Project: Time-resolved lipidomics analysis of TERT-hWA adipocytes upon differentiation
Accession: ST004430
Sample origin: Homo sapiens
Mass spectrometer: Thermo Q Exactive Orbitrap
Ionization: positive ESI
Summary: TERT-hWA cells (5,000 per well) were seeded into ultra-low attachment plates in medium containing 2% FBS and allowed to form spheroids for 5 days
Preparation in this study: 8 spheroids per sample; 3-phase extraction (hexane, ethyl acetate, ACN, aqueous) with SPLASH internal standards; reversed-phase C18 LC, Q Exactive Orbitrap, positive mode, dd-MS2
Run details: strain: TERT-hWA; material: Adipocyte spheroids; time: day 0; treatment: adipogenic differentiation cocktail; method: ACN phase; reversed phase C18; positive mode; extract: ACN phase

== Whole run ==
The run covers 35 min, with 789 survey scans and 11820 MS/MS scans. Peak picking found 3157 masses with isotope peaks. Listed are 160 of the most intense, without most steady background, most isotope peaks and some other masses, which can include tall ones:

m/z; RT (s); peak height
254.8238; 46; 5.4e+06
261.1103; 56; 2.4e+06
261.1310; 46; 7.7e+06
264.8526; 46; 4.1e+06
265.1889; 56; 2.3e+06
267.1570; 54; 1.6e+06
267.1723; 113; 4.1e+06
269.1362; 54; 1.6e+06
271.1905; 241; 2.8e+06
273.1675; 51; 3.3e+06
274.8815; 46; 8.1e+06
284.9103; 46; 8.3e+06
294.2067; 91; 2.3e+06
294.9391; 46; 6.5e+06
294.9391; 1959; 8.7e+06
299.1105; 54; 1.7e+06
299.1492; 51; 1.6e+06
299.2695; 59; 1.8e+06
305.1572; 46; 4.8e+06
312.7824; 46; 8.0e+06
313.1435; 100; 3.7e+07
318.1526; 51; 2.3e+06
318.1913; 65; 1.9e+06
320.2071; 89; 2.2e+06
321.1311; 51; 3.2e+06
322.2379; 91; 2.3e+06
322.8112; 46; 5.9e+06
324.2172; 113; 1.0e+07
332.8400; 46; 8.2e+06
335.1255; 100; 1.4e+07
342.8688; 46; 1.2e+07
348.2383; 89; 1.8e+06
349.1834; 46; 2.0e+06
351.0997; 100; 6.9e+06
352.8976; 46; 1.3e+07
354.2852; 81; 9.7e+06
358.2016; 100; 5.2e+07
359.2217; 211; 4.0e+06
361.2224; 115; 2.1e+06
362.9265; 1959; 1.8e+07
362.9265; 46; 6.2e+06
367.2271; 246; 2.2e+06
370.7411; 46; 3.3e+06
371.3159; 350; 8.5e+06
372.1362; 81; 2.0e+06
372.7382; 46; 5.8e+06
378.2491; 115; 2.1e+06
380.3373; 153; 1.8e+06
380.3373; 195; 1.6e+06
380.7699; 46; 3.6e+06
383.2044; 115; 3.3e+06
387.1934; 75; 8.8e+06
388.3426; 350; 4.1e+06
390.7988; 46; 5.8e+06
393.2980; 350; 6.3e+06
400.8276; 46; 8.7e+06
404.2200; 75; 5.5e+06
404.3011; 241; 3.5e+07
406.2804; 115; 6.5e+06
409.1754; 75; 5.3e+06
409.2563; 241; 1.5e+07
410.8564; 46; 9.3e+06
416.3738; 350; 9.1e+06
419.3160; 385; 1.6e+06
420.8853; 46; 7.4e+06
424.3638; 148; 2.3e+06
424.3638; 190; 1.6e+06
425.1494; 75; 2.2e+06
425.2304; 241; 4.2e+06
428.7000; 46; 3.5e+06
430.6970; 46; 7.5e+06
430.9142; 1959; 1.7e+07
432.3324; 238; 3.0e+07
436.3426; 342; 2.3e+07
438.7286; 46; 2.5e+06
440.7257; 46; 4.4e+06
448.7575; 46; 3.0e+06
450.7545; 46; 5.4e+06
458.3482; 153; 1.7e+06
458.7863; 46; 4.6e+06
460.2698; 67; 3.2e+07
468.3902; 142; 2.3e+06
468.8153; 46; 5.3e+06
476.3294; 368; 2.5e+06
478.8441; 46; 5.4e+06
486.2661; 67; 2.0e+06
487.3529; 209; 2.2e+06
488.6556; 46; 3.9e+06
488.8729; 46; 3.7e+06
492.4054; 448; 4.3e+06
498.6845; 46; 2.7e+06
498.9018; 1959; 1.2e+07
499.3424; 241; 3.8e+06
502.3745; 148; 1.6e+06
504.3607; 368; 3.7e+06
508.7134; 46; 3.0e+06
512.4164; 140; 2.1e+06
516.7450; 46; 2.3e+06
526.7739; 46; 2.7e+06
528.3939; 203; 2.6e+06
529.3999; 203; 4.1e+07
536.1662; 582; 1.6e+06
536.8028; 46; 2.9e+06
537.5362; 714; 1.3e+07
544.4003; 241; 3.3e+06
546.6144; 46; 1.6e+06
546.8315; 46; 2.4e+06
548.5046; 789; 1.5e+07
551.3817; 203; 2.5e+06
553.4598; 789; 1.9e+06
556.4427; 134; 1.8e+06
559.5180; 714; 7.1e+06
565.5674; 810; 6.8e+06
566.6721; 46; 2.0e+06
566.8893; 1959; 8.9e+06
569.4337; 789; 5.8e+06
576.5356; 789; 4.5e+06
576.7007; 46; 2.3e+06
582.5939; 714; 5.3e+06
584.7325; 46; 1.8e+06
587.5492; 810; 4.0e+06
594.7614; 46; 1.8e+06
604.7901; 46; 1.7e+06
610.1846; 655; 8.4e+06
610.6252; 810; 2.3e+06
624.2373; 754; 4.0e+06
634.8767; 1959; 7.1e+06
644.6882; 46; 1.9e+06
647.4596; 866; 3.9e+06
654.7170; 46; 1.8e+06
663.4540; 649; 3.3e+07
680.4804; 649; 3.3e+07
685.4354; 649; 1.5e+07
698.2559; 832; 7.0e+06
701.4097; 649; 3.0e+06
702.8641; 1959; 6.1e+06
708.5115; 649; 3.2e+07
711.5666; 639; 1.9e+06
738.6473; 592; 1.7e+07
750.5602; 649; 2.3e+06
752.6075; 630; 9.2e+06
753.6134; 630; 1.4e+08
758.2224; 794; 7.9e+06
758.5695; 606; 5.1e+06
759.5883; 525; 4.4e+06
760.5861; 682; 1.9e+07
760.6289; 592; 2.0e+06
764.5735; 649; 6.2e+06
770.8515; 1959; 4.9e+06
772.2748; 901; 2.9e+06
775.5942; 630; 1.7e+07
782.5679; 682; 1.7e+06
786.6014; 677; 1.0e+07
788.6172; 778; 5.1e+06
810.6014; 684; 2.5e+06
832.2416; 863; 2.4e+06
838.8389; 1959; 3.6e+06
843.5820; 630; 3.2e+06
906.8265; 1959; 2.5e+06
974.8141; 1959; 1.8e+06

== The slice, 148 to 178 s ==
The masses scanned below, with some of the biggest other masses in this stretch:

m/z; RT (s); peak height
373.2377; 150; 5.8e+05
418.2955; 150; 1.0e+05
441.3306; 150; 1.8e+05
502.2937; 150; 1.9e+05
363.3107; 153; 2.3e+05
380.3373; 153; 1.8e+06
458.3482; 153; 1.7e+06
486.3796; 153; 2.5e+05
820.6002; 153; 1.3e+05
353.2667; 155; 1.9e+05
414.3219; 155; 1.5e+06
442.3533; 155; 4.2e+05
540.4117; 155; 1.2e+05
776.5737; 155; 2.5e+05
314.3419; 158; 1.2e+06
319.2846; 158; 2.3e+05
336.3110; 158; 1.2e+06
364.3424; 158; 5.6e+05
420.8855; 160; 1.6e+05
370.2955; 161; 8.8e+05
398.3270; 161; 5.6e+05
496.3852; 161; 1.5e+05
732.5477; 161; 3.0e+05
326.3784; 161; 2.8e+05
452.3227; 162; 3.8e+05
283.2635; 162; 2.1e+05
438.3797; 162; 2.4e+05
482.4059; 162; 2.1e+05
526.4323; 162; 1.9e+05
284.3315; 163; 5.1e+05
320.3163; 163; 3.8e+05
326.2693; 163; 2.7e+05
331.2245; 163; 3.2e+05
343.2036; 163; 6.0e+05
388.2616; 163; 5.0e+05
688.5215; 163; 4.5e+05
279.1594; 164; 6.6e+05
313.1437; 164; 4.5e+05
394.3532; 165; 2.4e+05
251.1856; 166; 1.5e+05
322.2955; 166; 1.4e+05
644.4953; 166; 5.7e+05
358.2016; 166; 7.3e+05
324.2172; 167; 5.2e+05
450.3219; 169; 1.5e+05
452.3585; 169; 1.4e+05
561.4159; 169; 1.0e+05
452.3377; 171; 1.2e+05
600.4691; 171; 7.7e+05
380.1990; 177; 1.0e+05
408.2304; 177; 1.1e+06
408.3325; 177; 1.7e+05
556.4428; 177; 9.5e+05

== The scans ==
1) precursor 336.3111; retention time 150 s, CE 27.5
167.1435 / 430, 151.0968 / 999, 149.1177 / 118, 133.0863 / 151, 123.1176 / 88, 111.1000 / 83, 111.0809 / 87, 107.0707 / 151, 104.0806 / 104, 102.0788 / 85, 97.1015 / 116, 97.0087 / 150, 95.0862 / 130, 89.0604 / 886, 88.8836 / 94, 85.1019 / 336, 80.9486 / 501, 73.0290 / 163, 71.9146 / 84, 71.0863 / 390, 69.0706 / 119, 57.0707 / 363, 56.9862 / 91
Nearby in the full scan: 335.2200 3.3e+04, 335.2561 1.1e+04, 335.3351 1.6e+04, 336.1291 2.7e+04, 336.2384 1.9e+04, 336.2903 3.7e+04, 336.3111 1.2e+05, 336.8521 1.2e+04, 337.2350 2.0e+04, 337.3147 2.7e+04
[M+NH4]+ of C18H38O4; a weak lead is Triethylene Glycol Monododecyl Ether, CCCCCCCCCCCCOCCOCCOCCO or something close to it. Estimated probability 0.69. Class: Organooxygen compounds.
Peak assignments:
  57.0707: C4H9+
  69.0706: C5H9+
  71.0863: C5H11+
  73.0290: C3H5O2+
  85.1019: C6H13+
  95.0862: C7H11+
  97.1015: C7H13+
  107.0707: C4H11O3+
  111.0809: C7H11O+
  123.1176: C9H15+
  149.1177: C7H17O3+
  151.0968: C6H15O4+
  167.1435: C11H19O+

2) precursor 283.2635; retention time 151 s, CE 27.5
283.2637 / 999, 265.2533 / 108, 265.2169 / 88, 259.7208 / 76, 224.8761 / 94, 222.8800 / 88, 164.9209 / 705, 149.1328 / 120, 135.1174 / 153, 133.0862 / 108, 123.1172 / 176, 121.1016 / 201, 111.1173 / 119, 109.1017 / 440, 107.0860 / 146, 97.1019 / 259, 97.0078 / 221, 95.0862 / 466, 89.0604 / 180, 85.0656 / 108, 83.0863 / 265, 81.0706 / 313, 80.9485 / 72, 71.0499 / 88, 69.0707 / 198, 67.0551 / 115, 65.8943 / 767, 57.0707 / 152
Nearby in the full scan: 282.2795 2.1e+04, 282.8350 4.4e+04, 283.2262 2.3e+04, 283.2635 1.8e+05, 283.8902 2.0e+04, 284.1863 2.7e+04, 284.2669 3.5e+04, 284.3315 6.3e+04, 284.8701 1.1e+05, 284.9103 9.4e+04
Ion C18H35O2+, likely [M+H]+ of C18H34O2; structure open. Estimated probability 0.90.
Peak assignments:
  57.0707: C4H9+
  67.0551: C5H7+
  69.0707: C5H9+
  71.0499: C4H7O+
  81.0706: C6H9+
  83.0863: C6H11+
  85.0656: C5H9O+
  95.0862: C7H11+
  97.1019: C7H13+
  107.0860: C8H11+
  109.1017: C8H13+
  111.1173: C8H15+
  121.1016: C9H13+
  123.1172: C9H15+
  135.1174: C10H15+
  149.1328: C11H17+
  265.2533: C18H33O+ loss of H2O
  283.2637: C18H35O2+ (precursor)

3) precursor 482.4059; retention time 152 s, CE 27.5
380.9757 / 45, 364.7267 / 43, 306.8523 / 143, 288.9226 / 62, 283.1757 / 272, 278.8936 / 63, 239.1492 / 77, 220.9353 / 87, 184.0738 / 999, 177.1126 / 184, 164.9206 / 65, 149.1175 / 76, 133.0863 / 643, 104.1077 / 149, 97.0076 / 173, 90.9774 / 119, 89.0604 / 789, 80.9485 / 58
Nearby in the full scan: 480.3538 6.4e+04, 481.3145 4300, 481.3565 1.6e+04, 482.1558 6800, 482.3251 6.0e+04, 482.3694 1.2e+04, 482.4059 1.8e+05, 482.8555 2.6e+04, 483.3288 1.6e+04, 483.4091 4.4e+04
Small ions: 149.1175 C7H17O3+, 133.0863 C6H13O3+, 104.1077 C5H14NO+, 89.0604 C4H9O2+. Possible markers: 133.0863 (polyethylene glycol unit), 89.0604 (polyethylene glycol unit).

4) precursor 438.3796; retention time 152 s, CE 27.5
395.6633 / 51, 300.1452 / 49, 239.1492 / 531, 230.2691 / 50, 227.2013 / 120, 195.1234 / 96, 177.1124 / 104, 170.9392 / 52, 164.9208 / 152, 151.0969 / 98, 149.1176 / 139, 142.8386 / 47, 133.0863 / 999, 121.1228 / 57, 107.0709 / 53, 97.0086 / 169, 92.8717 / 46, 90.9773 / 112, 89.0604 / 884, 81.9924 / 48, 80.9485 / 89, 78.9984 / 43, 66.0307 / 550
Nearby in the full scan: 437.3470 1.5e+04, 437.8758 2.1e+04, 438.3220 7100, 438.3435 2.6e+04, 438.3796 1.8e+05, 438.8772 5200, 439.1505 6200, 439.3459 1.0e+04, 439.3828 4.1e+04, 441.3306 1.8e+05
Ion C23H52NO6+, likely [M+NH4]+ of C23H48O6; structure open. Estimated probability 0.85. Class: Organooxygen compounds.
Peak assignments:
  107.0709: C4H11O3+
  149.1176: C7H17O3+
  151.0969: C6H15O4+
  195.1234: C8H19O5+
  227.2013: C14H27O2+
  239.1492: C10H23O6+
Chance of each structure for C23H48O6 [M+NH4]+:
  2-[2-[2-[2-(2-tridecoxyethoxy)ethoxy]ethoxy]ethoxy]ethanol, CCCCCCCCCCCCCOCCOCCOCCOCCOCCO, p=0.13
  CCCCCCCCCCCC(C)OCCOCCOCCOCCOCCO (in silico), p=0.08
  CCCCCCCC(CCCCC)OCCOCCOCCOCCOCCO, p=0.03
  none of these, p=0.76

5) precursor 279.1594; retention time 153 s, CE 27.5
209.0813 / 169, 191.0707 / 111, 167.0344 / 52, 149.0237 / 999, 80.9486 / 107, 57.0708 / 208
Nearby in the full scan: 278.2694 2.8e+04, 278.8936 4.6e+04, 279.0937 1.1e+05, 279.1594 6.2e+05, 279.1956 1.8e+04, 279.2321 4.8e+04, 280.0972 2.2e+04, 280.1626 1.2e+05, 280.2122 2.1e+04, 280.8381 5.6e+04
Ion C16H23O4+, likely [M+H]+ of C16H22O4; structure open. Estimated probability 0.95. Class: Benzene and substituted derivatives.
Peak assignments:
  57.0708: C4H9+
  149.0237: C8H5O3+
  167.0344: C8H7O4+
  191.0707: C11H11O3+ loss of C5H12O
  209.0813: C11H13O4+ loss of C5H10
Chance of each structure for C16H22O4 [M+H]+:
  2-O-pentan-2-yl 1-O-propyl benzene-1,2-dicarboxylate, CCCOC(=O)c1ccccc1C(=O)OC(C)CCC, p=0.06
  Dibutyl phthalate, CCCCOC(=O)c1ccccc1C(=O)OCCCC, p=0.04
  Diisobutyl phthalate, CC(C)COC(=O)c1ccccc1C(=O)OCC(C)C, p=0.03
  none of these, p=0.87

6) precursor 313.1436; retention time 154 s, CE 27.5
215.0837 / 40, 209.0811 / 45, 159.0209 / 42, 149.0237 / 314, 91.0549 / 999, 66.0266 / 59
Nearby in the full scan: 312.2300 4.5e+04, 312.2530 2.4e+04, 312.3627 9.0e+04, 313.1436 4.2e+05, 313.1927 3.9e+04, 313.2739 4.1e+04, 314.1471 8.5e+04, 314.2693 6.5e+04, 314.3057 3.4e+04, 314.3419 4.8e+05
[M+H]+ of C19H20O4; probably Benzyl butyl phthalate, CCCCOC(=O)c1ccccc1C(=O)OCc1ccccc1 or a near isomer. Estimated probability 0.83. Class: Benzene and substituted derivatives.
Peak assignments:
  91.0549: C7H7+
  149.0237: C8H5O3+
  209.0811: C11H13O4+

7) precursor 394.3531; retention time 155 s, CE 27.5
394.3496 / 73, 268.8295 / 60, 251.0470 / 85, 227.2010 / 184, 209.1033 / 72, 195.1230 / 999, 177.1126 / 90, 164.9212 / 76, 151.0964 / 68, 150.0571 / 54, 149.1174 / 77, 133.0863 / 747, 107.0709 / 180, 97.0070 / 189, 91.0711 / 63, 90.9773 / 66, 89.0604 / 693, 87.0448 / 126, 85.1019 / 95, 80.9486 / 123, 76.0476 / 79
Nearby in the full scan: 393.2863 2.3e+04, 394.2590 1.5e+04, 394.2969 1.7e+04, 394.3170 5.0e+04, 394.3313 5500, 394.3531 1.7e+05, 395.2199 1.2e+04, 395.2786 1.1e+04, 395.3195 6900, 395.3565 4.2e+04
Ion C21H48NO5+, likely [M+NH4]+ of C21H44O5; structure open. Estimated probability 0.94. Class: Organooxygen compounds.
Peak assignments:
  85.1019: C6H13+
  87.0448: C4H7O2+
  107.0709: C4H11O3+
  149.1174: C7H17O3+
  151.0964: C6H15O4+
  195.1230: C8H19O5+
  394.3496: C21H48NO5+ (precursor)
Chance of each structure for C21H44O5 [M+NH4]+:
  2-[2-[2-(2-tridecoxyethoxy)ethoxy]ethoxy]ethanol, CCCCCCCCCCCCCOCCOCCOCCOCCO, p=0.13
  2-[2-[2-(2-tridecan-7-yloxyethoxy)ethoxy]ethoxy]ethanol, CCCCCCC(CCCCCC)OCCOCCOCCOCCO, p=0.06
  CCCCCCCCCCCC(C)OCCOCCOCCOCCO (in silico), p=0.04
  none of these, p=0.77

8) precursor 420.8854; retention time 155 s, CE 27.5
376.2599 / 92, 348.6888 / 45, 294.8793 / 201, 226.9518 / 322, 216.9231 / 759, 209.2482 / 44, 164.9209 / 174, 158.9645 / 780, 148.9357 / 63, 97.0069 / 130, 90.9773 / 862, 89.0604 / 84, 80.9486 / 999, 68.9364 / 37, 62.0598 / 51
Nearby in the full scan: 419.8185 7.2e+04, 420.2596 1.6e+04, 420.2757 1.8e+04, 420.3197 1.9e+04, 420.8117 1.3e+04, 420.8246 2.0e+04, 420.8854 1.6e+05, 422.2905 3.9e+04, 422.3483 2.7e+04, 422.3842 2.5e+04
Reads as inorganic or metal-containing ion. Estimated probability 0.80.

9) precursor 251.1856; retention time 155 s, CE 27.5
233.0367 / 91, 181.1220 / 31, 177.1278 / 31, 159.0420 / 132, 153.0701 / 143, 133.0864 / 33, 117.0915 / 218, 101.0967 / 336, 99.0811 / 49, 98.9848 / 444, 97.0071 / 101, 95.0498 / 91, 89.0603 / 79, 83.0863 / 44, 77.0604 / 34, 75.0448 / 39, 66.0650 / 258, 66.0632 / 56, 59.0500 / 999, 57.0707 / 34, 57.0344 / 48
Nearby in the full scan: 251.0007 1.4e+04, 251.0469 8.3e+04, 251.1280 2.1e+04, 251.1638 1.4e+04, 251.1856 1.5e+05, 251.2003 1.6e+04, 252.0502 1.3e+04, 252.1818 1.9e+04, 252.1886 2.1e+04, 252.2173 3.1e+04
Ion C12H27O5+, likely [M+H]+ of C12H26O5; structure open. Estimated probability 0.96. Class: Organooxygen compounds.
Peak assignments:
  57.0344: C3H5O+
  59.0500: C3H7O+
  83.0863: C6H11+
  89.0603: C4H9O2+
  95.0498: C6H7O+
  99.0811: C6H11O+
  101.0967: C6H13O+
  117.0915: C6H13O2+
Chance of each structure for C12H26O5 [M+H]+:
  Tetrapropylene glycol, CC(O)COC(C)COC(C)COC(C)CO, p=0.31
  1-[2-[2-(2-hydroxypropoxy)propoxy]propoxy]propan-2-ol, CC(O)COCC(C)OCC(C)OCC(C)O, p=0.06
  3-[3-[3-(3-hydroxypropoxy)propoxy]propoxy]propan-1-ol, OCCCOCCCOCCCOCCCO, p=0.05
  CC(O)COC(C)COCC(C)OCC(C)O, p=0.03
  none of these, p=0.55

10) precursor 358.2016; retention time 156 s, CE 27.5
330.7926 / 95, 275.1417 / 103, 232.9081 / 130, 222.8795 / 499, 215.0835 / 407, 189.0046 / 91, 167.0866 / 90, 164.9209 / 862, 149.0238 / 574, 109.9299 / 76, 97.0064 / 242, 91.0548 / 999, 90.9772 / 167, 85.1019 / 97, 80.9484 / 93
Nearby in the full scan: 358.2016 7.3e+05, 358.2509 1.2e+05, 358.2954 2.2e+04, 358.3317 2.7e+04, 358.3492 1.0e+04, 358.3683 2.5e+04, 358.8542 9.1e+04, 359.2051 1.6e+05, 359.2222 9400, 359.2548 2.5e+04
Best ion formula, uncertain: C21H28NO4+. This scan alone may not settle the call.

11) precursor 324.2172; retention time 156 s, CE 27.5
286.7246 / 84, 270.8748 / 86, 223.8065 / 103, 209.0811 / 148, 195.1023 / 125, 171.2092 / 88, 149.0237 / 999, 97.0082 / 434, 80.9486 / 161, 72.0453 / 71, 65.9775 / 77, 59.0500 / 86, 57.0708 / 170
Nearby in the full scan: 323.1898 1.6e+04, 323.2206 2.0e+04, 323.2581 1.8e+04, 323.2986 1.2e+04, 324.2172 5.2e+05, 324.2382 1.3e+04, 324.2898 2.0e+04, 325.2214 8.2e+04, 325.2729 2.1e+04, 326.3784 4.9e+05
Ion C18H30NO4+, likely [M+NH4]+ of C18H26O4; structure open. Estimated probability 0.70. Class: Benzene and substituted derivatives.
Peak assignments:
  57.0708: C4H9+
  59.0500: C3H7O+
  149.0237: C8H5O3+
  195.1023: C11H15O3+
  209.0811: C11H13O4+
Chance of each structure for C18H26O4 [M+NH4]+:
  2-O-heptyl 1-O-propyl benzene-1,2-dicarboxylate, CCCCCCCOC(=O)c1ccccc1C(=O)OCCC, p=0.16
  CCCOC(=O)c1ccccc1C(=O)OC(C(C)C)C(C)C, p=0.06
  4-O-heptyl 1-O-propyl benzene-1,4-dicarboxylate, CCCCCCCOC(=O)c1ccc(C(=O)OCCC)cc1, p=0.05
  3-O-heptyl 1-O-propyl benzene-1,3-dicarboxylate, CCCCCCCOC(=O)c1cccc(C(=O)OCCC)c1, p=0.03
  none of these, p=0.70

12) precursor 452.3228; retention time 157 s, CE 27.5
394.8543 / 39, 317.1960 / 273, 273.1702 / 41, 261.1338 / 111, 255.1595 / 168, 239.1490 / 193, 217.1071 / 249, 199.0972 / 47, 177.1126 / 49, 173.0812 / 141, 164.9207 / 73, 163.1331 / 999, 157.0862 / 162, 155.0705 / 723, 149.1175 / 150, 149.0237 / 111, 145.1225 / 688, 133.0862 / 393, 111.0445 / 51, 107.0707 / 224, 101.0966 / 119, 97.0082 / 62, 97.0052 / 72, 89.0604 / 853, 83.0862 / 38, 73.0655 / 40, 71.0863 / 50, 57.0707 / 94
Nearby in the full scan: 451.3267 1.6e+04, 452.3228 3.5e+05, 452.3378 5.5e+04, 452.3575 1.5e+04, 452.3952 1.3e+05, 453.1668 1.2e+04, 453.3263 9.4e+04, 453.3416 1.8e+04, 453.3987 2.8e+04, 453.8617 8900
[M+NH4]+ of C22H42O8, probably Bis[2-(2-butoxyethoxy)ethyl] hexandioate, CCCCOCCOCCOC(=O)CCCCC(=O)OCCOCCOCCCC. Estimated probability 0.72.
Peak assignments:
  57.0707: C4H9+
  71.0863: C5H11+
  89.0604: C4H9O2+
  101.0966: C6H13O+
  107.0707: C4H11O3+
  111.0445: C6H7O2+
  133.0862: C6H13O3+
  145.1225: C8H17O2+
  149.0237: C8H5O3+
  149.1175: C7H17O3+
  155.0705: C8H11O3+
  157.0862: C8H13O3+
  163.1331: C8H19O3+
  173.0812: C8H13O4+
  177.1126: C8H17O4+
  199.0972: C10H15O4+
  217.1071: C10H17O5+
  239.1490: C10H23O6+
Chance of each structure for C22H42O8 [M+NH4]+:
  Bis[2-(2-butoxyethoxy)ethyl] hexandioate, CCCCOCCOCCOC(=O)CCCCC(=O)OCCOCCOCCCC, p=0.72
  none of these, p=0.28

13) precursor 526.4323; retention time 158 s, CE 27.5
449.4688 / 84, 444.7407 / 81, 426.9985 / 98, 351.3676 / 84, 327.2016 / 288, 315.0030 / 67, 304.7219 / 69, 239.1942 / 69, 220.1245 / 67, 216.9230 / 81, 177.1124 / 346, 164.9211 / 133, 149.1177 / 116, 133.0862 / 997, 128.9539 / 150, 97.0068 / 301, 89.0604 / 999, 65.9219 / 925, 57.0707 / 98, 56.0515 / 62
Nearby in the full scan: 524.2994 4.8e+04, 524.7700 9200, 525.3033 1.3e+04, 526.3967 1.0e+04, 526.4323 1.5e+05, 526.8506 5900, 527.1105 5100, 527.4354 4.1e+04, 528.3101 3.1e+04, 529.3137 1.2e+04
Ion C27H60NO8+, likely [M+NH4]+ of C27H56O8; structure open. Estimated probability 0.88. Class: Organooxygen compounds. This scan alone may not settle the call.
Peak assignments:
  57.0707: C4H9+
  149.1177: C7H17O3+
  327.2016: C14H31O8+
Chance of each structure for C27H56O8 [M+NH4]+:
  CCCCCCCCCCCCCOCCOCCOCCOCCOCCOCCOCCO, p=0.43
  none of these, p=0.57

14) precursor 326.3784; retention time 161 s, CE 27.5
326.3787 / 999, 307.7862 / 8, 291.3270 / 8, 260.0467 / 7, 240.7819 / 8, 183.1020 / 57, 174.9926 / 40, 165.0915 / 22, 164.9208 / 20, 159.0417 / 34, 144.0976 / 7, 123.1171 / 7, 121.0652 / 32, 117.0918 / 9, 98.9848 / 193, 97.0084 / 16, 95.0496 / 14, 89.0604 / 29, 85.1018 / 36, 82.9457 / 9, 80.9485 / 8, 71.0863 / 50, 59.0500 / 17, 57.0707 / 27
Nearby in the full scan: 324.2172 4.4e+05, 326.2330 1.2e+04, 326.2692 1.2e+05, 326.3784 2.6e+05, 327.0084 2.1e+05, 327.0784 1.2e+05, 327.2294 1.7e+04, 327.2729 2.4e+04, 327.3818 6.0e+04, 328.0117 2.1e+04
Best ion formula, uncertain: C22H48N+. This spectrum alone may not be enough to confirm it.

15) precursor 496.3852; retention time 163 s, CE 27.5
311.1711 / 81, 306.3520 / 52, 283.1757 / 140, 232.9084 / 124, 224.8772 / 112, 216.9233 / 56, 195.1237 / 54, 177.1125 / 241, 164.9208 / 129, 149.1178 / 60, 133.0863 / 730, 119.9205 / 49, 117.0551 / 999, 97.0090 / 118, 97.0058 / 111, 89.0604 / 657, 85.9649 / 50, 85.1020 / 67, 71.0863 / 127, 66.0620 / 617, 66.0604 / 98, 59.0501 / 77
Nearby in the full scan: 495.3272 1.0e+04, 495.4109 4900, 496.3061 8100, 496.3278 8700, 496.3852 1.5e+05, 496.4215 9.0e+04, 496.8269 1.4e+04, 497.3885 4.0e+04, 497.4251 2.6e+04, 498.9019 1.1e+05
Ion C25H54NO8+, likely [M+NH4]+ of C25H50O8; structure open. Estimated probability 0.90. Class: Carboxylic acids and derivatives.
Peak assignments:
  59.0501: C3H7O+
  71.0863: C5H11+
  85.1020: C6H13+
  89.0604: C4H9O2+
  117.0551: C5H9O3+
  133.0863: C6H13O3+
  149.1178: C7H17O3+
  177.1125: C8H17O4+
  195.1237: C8H19O5+
  283.1757: C12H27O7+
  311.1711: C13H27O8+
Chance of each structure for C25H50O8 [M+NH4]+:
  CCCCCCCCCCCCOCCOCCOCCOCCOCCOCC(=O)OC, p=0.51
  none of these, p=0.49

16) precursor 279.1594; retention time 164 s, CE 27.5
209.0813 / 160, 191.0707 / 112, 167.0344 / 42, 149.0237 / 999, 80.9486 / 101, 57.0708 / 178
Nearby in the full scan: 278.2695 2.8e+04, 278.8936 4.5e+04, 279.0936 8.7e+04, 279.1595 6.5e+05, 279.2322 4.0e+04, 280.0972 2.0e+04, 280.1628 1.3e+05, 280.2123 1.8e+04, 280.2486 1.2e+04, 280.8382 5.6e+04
Ion C16H23O4+, likely [M+H]+ of C16H22O4; structure open. Estimated probability 0.95. Class: Benzene and substituted derivatives.
Peak assignments:
  57.0708: C4H9+
  149.0237: C8H5O3+
  167.0344: C8H7O4+
  191.0707: C11H11O3+ loss of C5H12O
  209.0813: C11H13O4+ loss of C5H10
Chance of each structure for C16H22O4 [M+H]+:
  2-O-pentan-2-yl 1-O-propyl benzene-1,2-dicarboxylate, CCCOC(=O)c1ccccc1C(=O)OC(C)CCC, p=0.06
  Dibutyl phthalate, CCCCOC(=O)c1ccccc1C(=O)OCCCC, p=0.04
  Diisobutyl phthalate, CC(C)COC(=O)c1ccccc1C(=O)OCC(C)C, p=0.03
  none of these, p=0.87

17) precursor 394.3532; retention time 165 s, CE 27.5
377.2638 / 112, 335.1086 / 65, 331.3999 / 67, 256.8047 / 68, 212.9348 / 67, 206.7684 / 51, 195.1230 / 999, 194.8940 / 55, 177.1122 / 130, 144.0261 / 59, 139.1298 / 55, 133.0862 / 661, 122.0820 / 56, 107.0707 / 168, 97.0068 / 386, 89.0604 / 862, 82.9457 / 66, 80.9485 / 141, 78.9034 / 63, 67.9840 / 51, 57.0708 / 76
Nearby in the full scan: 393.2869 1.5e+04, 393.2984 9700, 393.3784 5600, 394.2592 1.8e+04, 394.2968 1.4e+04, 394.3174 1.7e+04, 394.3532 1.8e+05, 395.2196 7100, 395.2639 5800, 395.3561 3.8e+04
Ion C21H48NO5+, likely [M+NH4]+ of C21H44O5; structure open. Estimated probability 0.93. Class: Organooxygen compounds.
Peak assignments:
  57.0708: C4H9+
  107.0707: C4H11O3+
  195.1230: C8H19O5+
Chance of each structure for C21H44O5 [M+NH4]+:
  2-[2-[2-(2-tridecoxyethoxy)ethoxy]ethoxy]ethanol, CCCCCCCCCCCCCOCCOCCOCCOCCO, p=0.13
  2-[2-[2-(2-tridecan-7-yloxyethoxy)ethoxy]ethoxy]ethanol, CCCCCCC(CCCCCC)OCCOCCOCCOCCO, p=0.06
  CCCCCCCCCCCC(C)OCCOCCOCCOCCO (in silico), p=0.04
  none of these, p=0.77

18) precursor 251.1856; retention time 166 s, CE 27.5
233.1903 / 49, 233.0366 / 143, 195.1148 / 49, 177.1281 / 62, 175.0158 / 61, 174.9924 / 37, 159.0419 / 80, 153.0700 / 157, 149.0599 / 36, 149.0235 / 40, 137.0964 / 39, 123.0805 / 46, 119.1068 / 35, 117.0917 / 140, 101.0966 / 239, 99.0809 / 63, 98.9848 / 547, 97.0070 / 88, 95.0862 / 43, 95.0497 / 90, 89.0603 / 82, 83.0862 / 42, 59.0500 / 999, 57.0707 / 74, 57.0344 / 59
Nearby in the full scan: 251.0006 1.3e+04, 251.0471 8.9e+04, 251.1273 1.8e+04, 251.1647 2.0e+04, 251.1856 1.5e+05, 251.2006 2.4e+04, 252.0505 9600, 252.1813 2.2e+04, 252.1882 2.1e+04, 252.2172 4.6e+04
Ion C12H27O5+, likely [M+H]+ of C12H26O5; structure open. Estimated probability 0.97. Class: Organooxygen compounds.
Peak assignments:
  57.0344: C3H5O+
  57.0707: C4H9+
  59.0500: C3H7O+
  83.0862: C6H11+
  89.0603: C4H9O2+
  95.0497: C6H7O+
  95.0862: C7H11+
  99.0809: C6H11O+
  101.0966: C6H13O+
  117.0917: C6H13O2+
  123.0805: C8H11O+
Chance of each structure for C12H26O5 [M+H]+:
  Tetrapropylene glycol, CC(O)COC(C)COC(C)COC(C)CO, p=0.31
  1-[2-[2-(2-hydroxypropoxy)propoxy]propoxy]propan-2-ol, CC(O)COCC(C)OCC(C)OCC(C)O, p=0.06
  3-[3-[3-(3-hydroxypropoxy)propoxy]propoxy]propan-1-ol, OCCCOCCCOCCCOCCCO, p=0.05
  CC(O)COC(C)COCC(C)OCC(C)O, p=0.03
  none of these, p=0.55

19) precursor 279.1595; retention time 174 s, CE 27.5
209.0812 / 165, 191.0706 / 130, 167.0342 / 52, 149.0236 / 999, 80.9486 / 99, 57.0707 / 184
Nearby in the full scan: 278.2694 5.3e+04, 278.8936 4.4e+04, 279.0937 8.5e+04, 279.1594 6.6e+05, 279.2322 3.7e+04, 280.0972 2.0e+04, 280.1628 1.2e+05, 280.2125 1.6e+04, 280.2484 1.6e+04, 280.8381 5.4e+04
Ion C16H23O4+, likely [M+H]+ of C16H22O4; structure open. Estimated probability 0.95. Class: Benzene and substituted derivatives.
Peak assignments:
  57.0707: C4H9+
  149.0236: C8H5O3+
  167.0342: C8H7O4+
  191.0706: C11H11O3+ loss of C5H12O
  209.0812: C11H13O4+ loss of C5H10
Chance of each structure for C16H22O4 [M+H]+:
  2-O-pentan-2-yl 1-O-propyl benzene-1,2-dicarboxylate, CCCOC(=O)c1ccccc1C(=O)OC(C)CCC, p=0.06
  Dibutyl phthalate, CCCCOC(=O)c1ccccc1C(=O)OCCCC, p=0.04
  Diisobutyl phthalate, CC(C)COC(=O)c1ccccc1C(=O)OCC(C)C, p=0.03
  none of these, p=0.87

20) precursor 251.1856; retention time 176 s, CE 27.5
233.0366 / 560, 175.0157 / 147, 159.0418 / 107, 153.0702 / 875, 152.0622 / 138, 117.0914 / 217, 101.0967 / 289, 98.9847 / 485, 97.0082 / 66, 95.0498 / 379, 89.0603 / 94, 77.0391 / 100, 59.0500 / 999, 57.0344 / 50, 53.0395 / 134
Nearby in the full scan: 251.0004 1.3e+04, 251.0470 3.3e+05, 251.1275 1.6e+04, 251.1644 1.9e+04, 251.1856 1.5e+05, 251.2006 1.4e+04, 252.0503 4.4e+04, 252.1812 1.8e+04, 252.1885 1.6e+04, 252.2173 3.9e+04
Ion C12H27O5+, likely [M+H]+ of C12H26O5; structure open. The spectrum may be mixed.

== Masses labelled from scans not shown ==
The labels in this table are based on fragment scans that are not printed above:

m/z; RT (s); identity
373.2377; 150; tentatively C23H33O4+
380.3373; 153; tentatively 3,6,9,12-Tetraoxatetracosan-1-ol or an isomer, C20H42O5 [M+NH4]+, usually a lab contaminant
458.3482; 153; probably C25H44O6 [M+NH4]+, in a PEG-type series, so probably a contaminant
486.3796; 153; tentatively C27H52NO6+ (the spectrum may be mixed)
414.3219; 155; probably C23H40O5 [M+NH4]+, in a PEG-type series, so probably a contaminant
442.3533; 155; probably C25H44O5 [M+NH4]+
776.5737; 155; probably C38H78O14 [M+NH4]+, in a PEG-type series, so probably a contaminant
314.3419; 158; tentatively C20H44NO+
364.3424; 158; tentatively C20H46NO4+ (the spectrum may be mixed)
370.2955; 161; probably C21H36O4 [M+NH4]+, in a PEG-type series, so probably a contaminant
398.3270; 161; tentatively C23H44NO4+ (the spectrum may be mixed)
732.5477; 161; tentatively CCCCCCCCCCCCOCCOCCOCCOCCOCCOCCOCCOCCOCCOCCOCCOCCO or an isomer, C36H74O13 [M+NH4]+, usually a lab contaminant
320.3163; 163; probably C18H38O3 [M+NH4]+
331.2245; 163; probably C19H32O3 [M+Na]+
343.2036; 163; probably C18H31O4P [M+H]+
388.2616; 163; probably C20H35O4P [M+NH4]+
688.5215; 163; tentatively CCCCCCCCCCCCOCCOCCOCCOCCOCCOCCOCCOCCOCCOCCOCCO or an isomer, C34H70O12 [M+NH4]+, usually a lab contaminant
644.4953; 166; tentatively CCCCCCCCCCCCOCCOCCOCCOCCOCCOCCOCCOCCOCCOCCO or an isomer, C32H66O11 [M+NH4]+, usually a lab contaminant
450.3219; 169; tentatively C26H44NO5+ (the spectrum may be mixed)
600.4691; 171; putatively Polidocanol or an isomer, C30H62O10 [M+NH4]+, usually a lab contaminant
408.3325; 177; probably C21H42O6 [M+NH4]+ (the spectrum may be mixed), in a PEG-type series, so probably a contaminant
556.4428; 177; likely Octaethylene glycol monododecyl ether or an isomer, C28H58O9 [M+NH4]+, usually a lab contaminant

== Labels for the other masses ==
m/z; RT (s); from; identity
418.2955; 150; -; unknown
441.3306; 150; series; probably an ethoxylated polymer, one of a series with steps of C2H4O
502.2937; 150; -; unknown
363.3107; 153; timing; probably [M+H]+ of the molecule that gives 380.3373 (tentatively 3,6,9,12-Tetraoxatetracosan-1-ol or an isomer), usually a lab contaminant
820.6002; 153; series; probably an ethoxylated polymer, one of a series with steps of C2H4O
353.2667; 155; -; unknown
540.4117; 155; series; probably an ethoxylated polymer, one of a series with steps of C2H4O
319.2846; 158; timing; probably [M+H]+ of the molecule that gives 336.3110 (tentatively Triethylene Glycol Monododecyl Ether or an isomer), usually a lab contaminant
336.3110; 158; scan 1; tentatively Triethylene Glycol Monododecyl Ether or an isomer, C18H38O4 [M+NH4]+, usually a lab contaminant
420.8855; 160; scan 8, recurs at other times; probably an inorganic or metal-containing ion (perhaps background, or a peak's tail)
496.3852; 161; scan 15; probably C25H50O8 [M+NH4]+, in a PEG-type series, so probably a contaminant
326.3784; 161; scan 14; tentatively C22H48N+
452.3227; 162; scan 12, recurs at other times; likely Bis[2-(2-butoxyethoxy)ethyl] hexandioate, C22H42O8 [M+NH4]+, usually a lab contaminant (perhaps background, or a peak's tail)
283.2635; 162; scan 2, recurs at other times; probably C18H34O2 [M+H]+ (perhaps background, or a peak's tail)
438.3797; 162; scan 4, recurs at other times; probably C23H48O6 [M+NH4]+ (perhaps background, or a peak's tail)
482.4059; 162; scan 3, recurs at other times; unknown (perhaps background, or a peak's tail)
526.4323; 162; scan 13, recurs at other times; probably C27H56O8 [M+NH4]+ (perhaps background, or a peak's tail)
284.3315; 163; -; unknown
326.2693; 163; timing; probably [M+NH4]+ of the molecule that gives 331.2245 (C19H32O3)
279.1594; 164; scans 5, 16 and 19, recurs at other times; probably C16H22O4 [M+H]+ (perhaps background, or a peak's tail)
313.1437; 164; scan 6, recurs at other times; likely Benzyl butyl phthalate or an isomer, C19H20O4 [M+H]+, usually a lab contaminant (perhaps background, or a peak's tail)
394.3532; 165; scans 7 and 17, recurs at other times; probably C21H44O5 [M+NH4]+ (perhaps background, or a peak's tail)
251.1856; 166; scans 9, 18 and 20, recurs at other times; probably C12H26O5 [M+H]+ (perhaps background, or a peak's tail)
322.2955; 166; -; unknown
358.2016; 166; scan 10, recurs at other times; tentatively C21H28NO4+ (perhaps background, or a peak's tail)
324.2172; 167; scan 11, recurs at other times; probably C18H26O4 [M+NH4]+ (perhaps background, or a peak's tail)
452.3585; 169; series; probably an ethoxylated polymer, one of a series with steps of C2H4O
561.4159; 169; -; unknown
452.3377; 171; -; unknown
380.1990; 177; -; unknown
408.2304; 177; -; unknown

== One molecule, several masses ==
- At 153 s, 2 masses probably come from one molecule, tentatively 3,6,9,12-Tetraoxatetracosan-1-ol or an isomer (C20H42O5), usually a lab contaminant: 380.3373 [M+NH4]+ and 363.3107 [M+H]+.
- At 158 s, 2 masses probably come from one molecule, tentatively Triethylene Glycol Monododecyl Ether or an isomer (C18H38O4), usually a lab contaminant: 336.3110 [M+NH4]+ and 319.2846 [M+H]+.
- At 163 s, 2 masses probably come from one molecule, C19H32O3: 331.2245 [M+Na]+ and 326.2693 [M+NH4]+.